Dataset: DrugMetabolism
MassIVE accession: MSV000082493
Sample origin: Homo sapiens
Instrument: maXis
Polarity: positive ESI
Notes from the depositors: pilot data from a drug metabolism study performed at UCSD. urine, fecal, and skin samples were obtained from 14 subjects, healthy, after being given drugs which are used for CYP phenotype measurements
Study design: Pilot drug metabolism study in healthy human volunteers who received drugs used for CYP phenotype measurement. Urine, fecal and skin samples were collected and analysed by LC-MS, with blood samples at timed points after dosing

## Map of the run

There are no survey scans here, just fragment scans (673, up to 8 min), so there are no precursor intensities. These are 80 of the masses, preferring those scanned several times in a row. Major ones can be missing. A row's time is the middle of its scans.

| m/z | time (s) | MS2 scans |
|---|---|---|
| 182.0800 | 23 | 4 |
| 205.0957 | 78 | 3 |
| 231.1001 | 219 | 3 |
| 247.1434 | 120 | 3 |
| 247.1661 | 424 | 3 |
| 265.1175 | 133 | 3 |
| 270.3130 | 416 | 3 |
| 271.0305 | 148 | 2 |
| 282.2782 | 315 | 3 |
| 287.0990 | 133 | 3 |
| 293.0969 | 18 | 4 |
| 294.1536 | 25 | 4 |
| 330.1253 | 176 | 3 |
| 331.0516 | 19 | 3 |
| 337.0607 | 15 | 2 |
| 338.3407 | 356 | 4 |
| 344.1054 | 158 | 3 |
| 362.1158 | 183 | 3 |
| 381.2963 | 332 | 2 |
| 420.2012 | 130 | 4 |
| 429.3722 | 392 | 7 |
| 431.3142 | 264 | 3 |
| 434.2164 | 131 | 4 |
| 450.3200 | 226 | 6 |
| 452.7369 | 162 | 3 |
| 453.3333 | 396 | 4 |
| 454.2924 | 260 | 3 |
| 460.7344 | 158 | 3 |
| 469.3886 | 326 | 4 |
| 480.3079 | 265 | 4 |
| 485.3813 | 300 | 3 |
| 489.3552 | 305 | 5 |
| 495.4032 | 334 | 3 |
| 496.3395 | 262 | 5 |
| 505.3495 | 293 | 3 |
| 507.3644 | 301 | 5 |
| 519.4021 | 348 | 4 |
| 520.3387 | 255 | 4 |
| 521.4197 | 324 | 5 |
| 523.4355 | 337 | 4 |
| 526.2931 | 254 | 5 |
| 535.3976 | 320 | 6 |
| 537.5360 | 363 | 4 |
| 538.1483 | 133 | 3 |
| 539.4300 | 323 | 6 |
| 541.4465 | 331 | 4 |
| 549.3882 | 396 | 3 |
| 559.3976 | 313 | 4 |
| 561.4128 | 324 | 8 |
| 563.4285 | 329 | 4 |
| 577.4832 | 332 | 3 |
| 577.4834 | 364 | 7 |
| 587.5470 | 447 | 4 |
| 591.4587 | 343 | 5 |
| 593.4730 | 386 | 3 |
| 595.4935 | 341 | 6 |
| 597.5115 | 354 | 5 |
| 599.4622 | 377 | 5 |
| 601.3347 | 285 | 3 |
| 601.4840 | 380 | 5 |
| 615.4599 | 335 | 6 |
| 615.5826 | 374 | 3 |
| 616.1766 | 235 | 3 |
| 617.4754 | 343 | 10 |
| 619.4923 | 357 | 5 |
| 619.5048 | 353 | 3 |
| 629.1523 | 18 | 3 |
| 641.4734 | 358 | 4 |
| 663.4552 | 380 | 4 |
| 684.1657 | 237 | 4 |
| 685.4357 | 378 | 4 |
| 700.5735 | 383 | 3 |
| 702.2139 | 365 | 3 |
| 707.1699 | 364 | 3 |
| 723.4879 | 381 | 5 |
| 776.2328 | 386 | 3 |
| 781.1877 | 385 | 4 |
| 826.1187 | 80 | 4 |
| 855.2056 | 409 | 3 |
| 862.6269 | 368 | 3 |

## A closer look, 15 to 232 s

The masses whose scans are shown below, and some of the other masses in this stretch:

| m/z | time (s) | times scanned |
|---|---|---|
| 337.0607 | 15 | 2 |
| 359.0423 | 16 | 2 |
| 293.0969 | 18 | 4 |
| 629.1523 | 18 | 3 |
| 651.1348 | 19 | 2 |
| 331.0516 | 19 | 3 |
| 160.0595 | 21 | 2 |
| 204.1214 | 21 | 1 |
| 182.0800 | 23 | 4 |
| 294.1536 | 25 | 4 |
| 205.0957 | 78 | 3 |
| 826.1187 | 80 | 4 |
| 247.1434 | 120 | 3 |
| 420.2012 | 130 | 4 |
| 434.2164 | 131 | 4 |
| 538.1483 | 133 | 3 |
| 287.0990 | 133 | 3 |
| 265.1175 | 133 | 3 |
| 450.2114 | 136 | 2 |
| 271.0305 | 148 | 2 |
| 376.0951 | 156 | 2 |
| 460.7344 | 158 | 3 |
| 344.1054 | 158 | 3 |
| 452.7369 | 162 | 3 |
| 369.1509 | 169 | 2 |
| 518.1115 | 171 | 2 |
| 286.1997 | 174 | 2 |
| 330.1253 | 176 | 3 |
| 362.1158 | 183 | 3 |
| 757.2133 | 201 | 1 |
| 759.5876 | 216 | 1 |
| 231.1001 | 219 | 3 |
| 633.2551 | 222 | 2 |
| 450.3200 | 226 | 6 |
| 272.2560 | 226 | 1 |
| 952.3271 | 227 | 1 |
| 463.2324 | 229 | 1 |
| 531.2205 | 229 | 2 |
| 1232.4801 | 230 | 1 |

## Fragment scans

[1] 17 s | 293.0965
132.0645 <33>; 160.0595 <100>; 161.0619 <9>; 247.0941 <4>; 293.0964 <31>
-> Level 2: EDTA | C10H16N2O8 | [M+H]+ | O=C(O)CN(CCN(CC(=O)O)CC(=O)O)CC(=O)O Stereochemistry is not determined. (Organic acids and derivatives / Carboxylic acids and derivatives).
Fragment ions:
  132.0645 C5H10NO3+
  160.0595 C6H10NO4+ (*CCN(CC(=O)O)CC(=O)O)
  293.0964 C10H17N2O8+ (precursor)

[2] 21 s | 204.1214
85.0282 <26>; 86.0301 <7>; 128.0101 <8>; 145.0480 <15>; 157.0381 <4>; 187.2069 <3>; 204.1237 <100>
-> Composition C9H18NO4+; not identified further. (p = 1.00).
Fragment ions:
  85.0282 C4H5O2+
  145.0480 C6H9O4+ (C3H9N lost)
  204.1237 C9H18NO4+ (precursor)

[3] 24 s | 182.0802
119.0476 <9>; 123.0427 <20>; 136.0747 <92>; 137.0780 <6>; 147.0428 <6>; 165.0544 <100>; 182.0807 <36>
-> Level 2: Tyrosine | C9H11NO3 | [M+H]+ | NC(Cc1ccc(O)cc1)C(=O)O Stereochemistry is not determined. Belongs to Organic acids and derivatives / Carboxylic acids and derivatives.
Fragment ions:
  119.0476 C8H7O+ (CH5NO2 lost)
  123.0427 C7H7O2+ (C2H5NO lost)
  136.0747 C8H10NO+ (CH2O2 lost)
  147.0428 C9H7O2+ (H2O + NH3 lost)
  165.0544 C9H9O3+ (NH3 lost)
  182.0807 C9H12NO3+ (precursor)

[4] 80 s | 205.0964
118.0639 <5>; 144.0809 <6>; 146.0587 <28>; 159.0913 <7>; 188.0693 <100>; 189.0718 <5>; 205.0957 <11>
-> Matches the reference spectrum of Tryptophan. Formula C11H12N2O2, ion [M+H]+, structure NC(Cc1c[nH]c2ccccc12)C(=O)O. The spectrum does not separate it from O=C(O)CNCc1c[nH]c2ccccc12. Compound class: Organoheterocyclic compounds / Indoles and derivatives.
Fragment ions:
  118.0639 C8H8N+ (C3H5NO2 lost)
  144.0809 C10H10N+ (CH3NO2 lost)
  146.0587 C9H8NO+ (C2H5NO lost)
  159.0913 C10H11N2+ (CH2O2 lost)
  188.0693 C11H10NO2+ (NH3 lost)
  205.0957 C11H13N2O2+ (precursor)

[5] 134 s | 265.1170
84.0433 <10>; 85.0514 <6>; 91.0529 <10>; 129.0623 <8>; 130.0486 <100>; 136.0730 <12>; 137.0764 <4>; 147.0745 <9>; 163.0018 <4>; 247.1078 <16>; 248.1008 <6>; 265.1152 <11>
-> C13H16N2O4, [M+H]+: Phenylacetylglutamine or an isomer (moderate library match). NC(=O)CCC(NC(=O)Cc1ccccc1)C(=O)O. (Carboxylic acids and derivatives).
Fragment ions:
  84.0433 C4H6NO+
  91.0529 C7H7+
  130.0486 C5H8NO3+
  147.0745 C5H11N2O3+
  247.1078 C13H15N2O3+ (H2O lost)
  265.1152 C13H17N2O4+ (precursor)

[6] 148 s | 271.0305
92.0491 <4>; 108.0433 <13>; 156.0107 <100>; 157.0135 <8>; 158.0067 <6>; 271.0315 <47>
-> [M+H]+ of sulfamethizole (C9H10N4O2S2); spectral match. Cc1nnc(NS(=O)(=O)c2ccc(N)cc2)s1. (Benzenoids > Benzene and substituted derivatives).
Fragment ions:
  92.0491 C6H6N+ (*c1ccc(N)cc1)
  108.0433 C6H6NO+
  156.0107 C6H6NO2S+ (*S(=O)(=O)c1ccc(N)cc1)
  271.0315 C9H11N4O2S2+ (precursor)

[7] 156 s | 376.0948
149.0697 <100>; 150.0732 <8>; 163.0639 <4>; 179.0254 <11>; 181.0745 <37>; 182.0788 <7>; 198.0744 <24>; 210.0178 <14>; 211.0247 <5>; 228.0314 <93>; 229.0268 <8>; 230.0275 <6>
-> C17H17N3O5S, [M+H]+, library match (level 2). SMILES c1(C)c(CS(=O)c2nc3cc(OC)ccc3[nH]2)ncc(C(=O)O)c1OC.
Fragment ions:
  149.0697 C8H9N2O+ (*c1nc2cc(OC)ccc2[nH]1)
  179.0254 C8H7N2OS+
  181.0745 C12H9N2+
  198.0744 C9H12NO4+
  228.0314 C9H10NO4S+ (*S(=O)Cc1ncc(C(=O)O)c(OC)c1C)
  230.0275 C12H8NO2S+

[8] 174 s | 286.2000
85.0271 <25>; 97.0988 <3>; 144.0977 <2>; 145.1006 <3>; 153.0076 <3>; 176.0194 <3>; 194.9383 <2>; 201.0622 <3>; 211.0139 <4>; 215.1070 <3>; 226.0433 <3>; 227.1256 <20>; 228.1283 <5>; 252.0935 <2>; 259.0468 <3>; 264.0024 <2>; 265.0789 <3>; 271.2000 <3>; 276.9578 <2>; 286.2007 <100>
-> Composition C15H28NO4+; not identified further. (p = 0.99). Likely class: Fatty Acyls.
Fragment ions:
  85.0271 C4H5O2+
  145.1006 C11H13+
  227.1256 C12H19O4+ (C3H9N lost)
  286.2007 C15H28NO4+ (precursor)

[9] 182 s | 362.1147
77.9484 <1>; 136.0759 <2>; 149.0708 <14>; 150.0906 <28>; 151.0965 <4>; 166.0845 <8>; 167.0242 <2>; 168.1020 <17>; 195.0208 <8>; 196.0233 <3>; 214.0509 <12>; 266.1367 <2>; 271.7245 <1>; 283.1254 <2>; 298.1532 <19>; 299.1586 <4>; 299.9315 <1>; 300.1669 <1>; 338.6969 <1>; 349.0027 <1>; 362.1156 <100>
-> [M+H]+ of C17H19N3O4S: Omeprazole sulfone, COc1ccc2nc(S(=O)(=O)Cc3ncc(C)c(OC)c3C)[nH]c2c1. (p = 0.93). Likely class: Benzimidazoles.
Ranked candidates for C17H19N3O4S [M+H]+:
  Omeprazole sulfone, COc1ccc2nc(S(=O)(=O)Cc3ncc(C)c(OC)c3C)[nH]c2c1, p=0.93
  not listed, p=0.07
Fragment ions:
  136.0759 C8H10NO+ (*c1ncc(C)c(OC)c1C)
  149.0708 C8H9N2O+ (*c1nc2ccc(OC)cc2[nH]1)
  150.0906 C9H12NO+ (*Cc1ncc(C)c(OC)c1C)
  166.0845 C9H12NO2+
  168.1020 C9H14NO2+
  214.0509 C9H12NO3S+ (*S(=O)(=O)Cc1ncc(C)c(OC)c1C)
  298.1532 C17H20N3O2+ (O2S lost)
  362.1156 C17H20N3O4S+ (precursor)

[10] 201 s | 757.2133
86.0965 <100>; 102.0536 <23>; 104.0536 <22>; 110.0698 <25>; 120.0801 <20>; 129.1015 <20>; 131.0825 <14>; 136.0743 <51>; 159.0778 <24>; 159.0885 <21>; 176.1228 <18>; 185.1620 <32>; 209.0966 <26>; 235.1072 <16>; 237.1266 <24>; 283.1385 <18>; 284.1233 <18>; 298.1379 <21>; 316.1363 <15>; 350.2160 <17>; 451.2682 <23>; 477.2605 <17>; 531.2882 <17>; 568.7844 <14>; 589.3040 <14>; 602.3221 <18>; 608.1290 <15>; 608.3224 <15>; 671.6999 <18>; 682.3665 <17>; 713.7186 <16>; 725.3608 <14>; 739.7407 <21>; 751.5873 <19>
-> By mass alone: 120.0801 C8H10N+, 102.0536 C4H8NO2+, 86.0965 C5H12N+.

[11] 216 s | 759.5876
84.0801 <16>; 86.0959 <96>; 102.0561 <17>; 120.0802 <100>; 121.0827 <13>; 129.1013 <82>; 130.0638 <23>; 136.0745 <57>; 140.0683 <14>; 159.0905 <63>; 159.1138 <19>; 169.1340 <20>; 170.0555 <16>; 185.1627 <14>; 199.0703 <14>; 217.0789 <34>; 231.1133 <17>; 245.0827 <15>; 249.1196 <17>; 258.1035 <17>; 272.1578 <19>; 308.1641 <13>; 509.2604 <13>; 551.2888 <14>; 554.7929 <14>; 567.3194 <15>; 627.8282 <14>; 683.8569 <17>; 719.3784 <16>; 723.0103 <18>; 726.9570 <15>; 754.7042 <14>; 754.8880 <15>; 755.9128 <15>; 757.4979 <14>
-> By mass alone: 169.1340 C9H17N2O+, 159.0905 C10H11N2+, 120.0802 C8H10N+, 86.0959 C5H12N+, 84.0801 C5H10N+.

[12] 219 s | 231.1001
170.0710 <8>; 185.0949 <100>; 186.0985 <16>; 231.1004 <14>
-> C14H15O3+; most likely C14H14O3 as [M+H]+. No structure assigned. (p = 0.97). Likely class: Naphthalenes.
Fragment ions:
  185.0949 C13H13O+ (CH2O2 lost)
  231.1004 C14H15O3+ (precursor)

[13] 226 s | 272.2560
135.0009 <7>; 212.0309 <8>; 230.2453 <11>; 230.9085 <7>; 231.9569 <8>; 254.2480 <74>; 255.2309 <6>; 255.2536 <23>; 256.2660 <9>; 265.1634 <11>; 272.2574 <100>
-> Composition C16H34NO2+; not identified further. (p = 1.00).
Fragment ions:
  230.2453 C14H32NO+ (C2H2O lost)
  254.2480 C16H32NO+ (H2O lost)
  255.2309 C16H31O2+ (NH3 lost)
  272.2574 C16H34NO2+ (precursor)

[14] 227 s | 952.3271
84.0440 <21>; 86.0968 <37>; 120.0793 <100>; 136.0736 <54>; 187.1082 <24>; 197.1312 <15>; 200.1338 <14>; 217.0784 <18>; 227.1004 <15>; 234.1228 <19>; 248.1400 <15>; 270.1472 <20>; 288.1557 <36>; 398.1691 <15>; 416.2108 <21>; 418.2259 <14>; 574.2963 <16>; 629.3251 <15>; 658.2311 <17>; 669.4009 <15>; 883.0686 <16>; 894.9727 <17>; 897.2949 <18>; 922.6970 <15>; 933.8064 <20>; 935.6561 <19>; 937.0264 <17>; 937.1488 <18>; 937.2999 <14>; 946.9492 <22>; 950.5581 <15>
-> By mass alone: 86.0968 C5H12N+, 84.0440 C4H6NO+.

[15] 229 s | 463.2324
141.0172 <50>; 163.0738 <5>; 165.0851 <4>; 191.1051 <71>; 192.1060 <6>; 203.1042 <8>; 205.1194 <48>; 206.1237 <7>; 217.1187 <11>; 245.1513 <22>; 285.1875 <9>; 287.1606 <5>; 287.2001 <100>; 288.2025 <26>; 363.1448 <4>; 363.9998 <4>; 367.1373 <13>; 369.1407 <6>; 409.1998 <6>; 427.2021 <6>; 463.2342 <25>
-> Composition C25H35O8+; not identified further. (p = 0.98).
Fragment ions:
  141.0172 C6H5O4+
  163.0738 C10H11O2+
  191.1051 C12H15O2+
  203.1042 C13H15O2+
  245.1513 C16H21O2+
  287.1606 C18H23O3+
  287.2001 C19H27O2+
  363.1448 C19H23O7+
  367.1373 C18H23O8+ (C7H12 lost)
  409.1998 C25H29O5+ (3 H2O lost)
  463.2342 C25H35O8+ (precursor)

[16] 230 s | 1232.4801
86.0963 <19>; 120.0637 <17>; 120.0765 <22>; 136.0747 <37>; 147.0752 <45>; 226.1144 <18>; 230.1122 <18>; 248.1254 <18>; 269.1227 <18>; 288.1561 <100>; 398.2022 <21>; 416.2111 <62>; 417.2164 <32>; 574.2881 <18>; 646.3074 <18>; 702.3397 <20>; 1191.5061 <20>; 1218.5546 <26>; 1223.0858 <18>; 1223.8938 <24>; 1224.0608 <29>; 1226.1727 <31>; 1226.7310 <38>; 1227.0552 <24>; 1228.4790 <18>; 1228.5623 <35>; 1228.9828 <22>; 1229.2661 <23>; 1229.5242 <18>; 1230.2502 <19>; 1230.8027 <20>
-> By mass alone: 147.0752 C5H11N2O3+, 120.0637 C4H10NO3+, 86.0963 C5H12N+.

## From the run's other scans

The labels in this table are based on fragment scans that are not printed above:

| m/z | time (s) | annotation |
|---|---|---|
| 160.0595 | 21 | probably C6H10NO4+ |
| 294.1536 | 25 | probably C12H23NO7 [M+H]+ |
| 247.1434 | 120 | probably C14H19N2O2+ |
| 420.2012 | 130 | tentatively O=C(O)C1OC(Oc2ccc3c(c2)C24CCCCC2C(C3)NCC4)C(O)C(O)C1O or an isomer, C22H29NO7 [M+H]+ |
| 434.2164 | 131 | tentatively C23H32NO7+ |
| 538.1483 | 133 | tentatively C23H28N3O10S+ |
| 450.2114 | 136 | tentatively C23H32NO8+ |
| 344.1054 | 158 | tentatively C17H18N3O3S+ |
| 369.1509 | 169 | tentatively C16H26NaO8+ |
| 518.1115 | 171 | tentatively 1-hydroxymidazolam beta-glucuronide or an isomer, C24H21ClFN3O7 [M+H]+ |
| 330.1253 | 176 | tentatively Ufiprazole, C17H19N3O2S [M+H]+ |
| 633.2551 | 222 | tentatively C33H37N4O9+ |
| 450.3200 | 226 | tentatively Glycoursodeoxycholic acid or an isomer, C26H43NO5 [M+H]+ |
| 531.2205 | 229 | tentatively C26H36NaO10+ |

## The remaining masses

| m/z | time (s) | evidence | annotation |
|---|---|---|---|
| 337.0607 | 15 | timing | probably [M+2Na-H]+ of the molecule that gives 293.0969 (putatively EDTA), usually a lab contaminant |
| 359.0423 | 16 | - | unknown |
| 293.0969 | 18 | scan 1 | putatively EDTA, C10H16N2O8 [M+H]+, usually a lab contaminant |
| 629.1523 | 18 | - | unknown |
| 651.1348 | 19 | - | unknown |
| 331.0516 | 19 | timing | probably [M+K]+ of the molecule that gives 293.0969 (putatively EDTA), usually a lab contaminant |
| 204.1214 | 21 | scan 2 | C9H18NO4+ |
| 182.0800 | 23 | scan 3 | putatively Tyrosine, C9H11NO3 [M+H]+ |
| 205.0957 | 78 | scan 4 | putatively Tryptophan or an isomer, C11H12N2O2 [M+H]+ |
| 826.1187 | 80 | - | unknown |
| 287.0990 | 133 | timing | probably [M+Na]+ of the molecule that gives 265.1175 (tentatively Phenylacetylglutamine or an isomer) |
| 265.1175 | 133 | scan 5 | tentatively Phenylacetylglutamine or an isomer, C13H16N2O4 [M+H]+ |
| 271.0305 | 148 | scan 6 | putatively sulfamethizole, C9H10N4O2S2 [M+H]+, often an added standard |
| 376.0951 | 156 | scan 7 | putatively COc1ccc2[nH]c(S(=O)Cc3ncc(C(=O)O)c(OC)c3C)nc2c1, C17H17N3O5S [M+H]+ |
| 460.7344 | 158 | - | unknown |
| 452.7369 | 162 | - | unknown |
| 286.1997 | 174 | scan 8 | C15H28NO4+ |
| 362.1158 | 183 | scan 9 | Omeprazole sulfone, C17H19N3O4S [M+H]+ |
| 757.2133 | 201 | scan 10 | unknown |
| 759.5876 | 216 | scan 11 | unknown |
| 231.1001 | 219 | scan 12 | probably C14H14O3 [M+H]+ |
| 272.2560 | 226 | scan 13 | C16H34NO2+ |
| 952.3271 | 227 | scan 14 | unknown |
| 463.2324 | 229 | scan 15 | C25H35O8+ |
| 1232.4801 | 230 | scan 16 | unknown |

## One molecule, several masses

- At 18 s, 3 masses probably come from one molecule, putatively EDTA (C10H16N2O8), usually a lab contaminant: 293.0969 [M+H]+, 331.0516 [M+K]+ and 337.0607 [M+2Na-H]+.
- At 133 s, 2 masses probably come from one molecule, tentatively Phenylacetylglutamine or an isomer (C13H16N2O4): 265.1175 [M+H]+ and 287.0990 [M+Na]+.